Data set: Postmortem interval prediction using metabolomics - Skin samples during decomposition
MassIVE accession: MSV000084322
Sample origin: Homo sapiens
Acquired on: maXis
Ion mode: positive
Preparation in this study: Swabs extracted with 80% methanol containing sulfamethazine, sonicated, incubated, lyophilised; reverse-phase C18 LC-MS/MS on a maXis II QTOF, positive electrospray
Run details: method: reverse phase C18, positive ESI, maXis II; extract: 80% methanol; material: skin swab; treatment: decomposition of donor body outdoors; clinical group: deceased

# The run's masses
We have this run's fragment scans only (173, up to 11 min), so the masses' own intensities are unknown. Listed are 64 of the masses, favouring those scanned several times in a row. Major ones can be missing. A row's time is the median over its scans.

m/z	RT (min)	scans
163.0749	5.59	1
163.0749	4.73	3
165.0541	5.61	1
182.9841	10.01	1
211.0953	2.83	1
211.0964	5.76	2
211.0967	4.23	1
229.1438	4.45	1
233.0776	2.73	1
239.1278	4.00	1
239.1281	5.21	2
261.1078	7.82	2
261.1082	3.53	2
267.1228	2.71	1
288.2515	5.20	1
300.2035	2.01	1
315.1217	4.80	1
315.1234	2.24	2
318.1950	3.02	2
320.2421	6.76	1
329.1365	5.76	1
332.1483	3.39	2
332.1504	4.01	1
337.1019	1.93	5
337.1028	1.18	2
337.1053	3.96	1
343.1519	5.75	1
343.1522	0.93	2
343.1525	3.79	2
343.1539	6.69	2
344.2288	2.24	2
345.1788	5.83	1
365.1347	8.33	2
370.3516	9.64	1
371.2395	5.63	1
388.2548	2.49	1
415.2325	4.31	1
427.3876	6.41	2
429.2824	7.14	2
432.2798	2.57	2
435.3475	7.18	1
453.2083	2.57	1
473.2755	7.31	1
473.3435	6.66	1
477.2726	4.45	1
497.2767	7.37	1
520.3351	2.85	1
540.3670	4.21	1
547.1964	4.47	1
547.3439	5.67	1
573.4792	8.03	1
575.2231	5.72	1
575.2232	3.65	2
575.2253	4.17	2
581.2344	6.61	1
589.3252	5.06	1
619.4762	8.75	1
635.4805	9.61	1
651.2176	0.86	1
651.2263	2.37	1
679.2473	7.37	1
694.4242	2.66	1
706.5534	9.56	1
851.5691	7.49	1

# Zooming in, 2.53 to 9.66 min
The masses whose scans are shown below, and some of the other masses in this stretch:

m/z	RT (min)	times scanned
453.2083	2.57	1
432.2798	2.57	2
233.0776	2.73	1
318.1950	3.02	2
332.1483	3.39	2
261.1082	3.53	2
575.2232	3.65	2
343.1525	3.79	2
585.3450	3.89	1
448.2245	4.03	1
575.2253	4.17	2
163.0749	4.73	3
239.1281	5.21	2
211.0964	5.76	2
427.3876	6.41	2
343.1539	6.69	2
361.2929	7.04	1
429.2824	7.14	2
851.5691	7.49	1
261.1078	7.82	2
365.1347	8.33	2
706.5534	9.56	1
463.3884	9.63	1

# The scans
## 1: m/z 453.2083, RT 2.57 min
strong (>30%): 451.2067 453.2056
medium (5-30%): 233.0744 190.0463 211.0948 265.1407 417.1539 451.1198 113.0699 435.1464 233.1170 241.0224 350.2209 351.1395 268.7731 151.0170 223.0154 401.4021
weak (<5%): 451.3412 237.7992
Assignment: Tentative composition C18H38KO10+. Another ion of the same compound would help confirm this.

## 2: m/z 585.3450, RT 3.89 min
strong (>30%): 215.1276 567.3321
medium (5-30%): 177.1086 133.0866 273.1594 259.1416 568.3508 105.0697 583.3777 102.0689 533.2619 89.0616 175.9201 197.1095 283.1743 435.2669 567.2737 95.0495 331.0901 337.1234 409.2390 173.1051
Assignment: Tentative composition C27H53O13+. Another ion of the same compound would help confirm this. Estimated probability 0.74.
Assigned peaks: 89.0616 = C4H9O2+; 95.0495 = C6H7O+; 105.0697 = C8H9+; 133.0866 = C6H13O3+; 215.1276 = C11H19O4+; 283.1743 = C12H27O7+; 331.0901 = C10H19O12+; 409.2390 = C19H37O9+ (loss of C8H16O4); 567.3321 = C27H51O12+ (loss of H2O)

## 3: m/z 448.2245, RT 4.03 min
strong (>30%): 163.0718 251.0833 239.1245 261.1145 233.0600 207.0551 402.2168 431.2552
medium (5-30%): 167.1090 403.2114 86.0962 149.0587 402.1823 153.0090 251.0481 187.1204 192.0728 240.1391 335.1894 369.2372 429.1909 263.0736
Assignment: Mass differences fit C2H6O to 402.1823. Fragments with one fitting formula: 86.0962 C5H12N+.

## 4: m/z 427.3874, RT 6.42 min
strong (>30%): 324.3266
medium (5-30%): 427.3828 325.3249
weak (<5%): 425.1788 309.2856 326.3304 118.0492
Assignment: Tentatively carboxymethyl-dimethyl-[3-(octadecanoylamino)propyl]azanium, CCCCCCCCCCCCCCCCCC(=O)NCCC[N+](C)(C)CC(=O)[O-] or a related isomer (C25H50N2O3, [M+H]+). Estimated probability 0.67.
Assigned peaks: 324.3266 = C21H42NO+ (loss of C4H9NO2); 325.3249 = C20H41N2O+ (loss of C5H10O2)

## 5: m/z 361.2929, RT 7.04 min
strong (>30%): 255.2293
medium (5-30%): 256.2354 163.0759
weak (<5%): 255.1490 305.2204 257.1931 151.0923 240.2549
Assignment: Tentative formulas, best first: C20H41O5+ 0.18.

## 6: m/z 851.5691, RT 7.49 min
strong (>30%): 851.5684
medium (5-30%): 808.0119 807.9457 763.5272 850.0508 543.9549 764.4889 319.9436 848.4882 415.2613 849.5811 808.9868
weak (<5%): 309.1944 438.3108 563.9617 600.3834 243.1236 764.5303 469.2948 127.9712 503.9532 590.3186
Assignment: Tentative composition C42H84NaO15+. Another ion of the same compound would help confirm this.

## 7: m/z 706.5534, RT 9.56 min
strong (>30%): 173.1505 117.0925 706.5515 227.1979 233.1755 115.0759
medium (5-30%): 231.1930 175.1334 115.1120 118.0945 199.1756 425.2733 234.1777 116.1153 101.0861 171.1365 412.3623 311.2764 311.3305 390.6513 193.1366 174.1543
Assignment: Fragments with one fitting formula: 117.0925 C6H13O2+.

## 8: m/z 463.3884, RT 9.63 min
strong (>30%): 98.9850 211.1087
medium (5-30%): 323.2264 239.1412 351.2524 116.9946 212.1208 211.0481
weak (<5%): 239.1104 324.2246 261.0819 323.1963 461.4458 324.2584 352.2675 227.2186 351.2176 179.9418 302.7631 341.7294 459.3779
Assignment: Tentative formulas, best first: C26H56O4P+ 0.08.

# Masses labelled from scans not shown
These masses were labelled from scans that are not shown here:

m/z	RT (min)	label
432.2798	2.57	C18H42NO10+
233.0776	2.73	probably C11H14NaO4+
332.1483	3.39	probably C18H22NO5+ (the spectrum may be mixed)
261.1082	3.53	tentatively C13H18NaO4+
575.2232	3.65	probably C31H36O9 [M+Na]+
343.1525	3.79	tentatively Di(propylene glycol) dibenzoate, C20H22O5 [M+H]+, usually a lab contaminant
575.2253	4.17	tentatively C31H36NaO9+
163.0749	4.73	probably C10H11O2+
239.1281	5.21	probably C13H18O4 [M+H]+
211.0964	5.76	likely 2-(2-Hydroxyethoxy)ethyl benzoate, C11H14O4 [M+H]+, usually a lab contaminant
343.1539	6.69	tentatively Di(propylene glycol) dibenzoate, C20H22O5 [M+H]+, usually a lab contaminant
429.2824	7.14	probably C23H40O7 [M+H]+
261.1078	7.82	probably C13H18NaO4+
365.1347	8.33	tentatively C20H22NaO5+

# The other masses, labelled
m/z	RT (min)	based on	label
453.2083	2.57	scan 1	tentatively C18H38KO10+
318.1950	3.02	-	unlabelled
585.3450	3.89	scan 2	tentatively C27H53O13+
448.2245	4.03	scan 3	unlabelled
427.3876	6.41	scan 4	tentatively carboxymethyl-dimethyl-[3-(octadecanoylamino)propyl]azanium or an isomer, C25H50N2O3 [M+H]+, usually a lab contaminant
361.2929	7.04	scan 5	unlabelled
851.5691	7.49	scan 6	tentatively C42H84NaO15+
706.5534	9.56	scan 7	unlabelled
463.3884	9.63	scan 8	unlabelled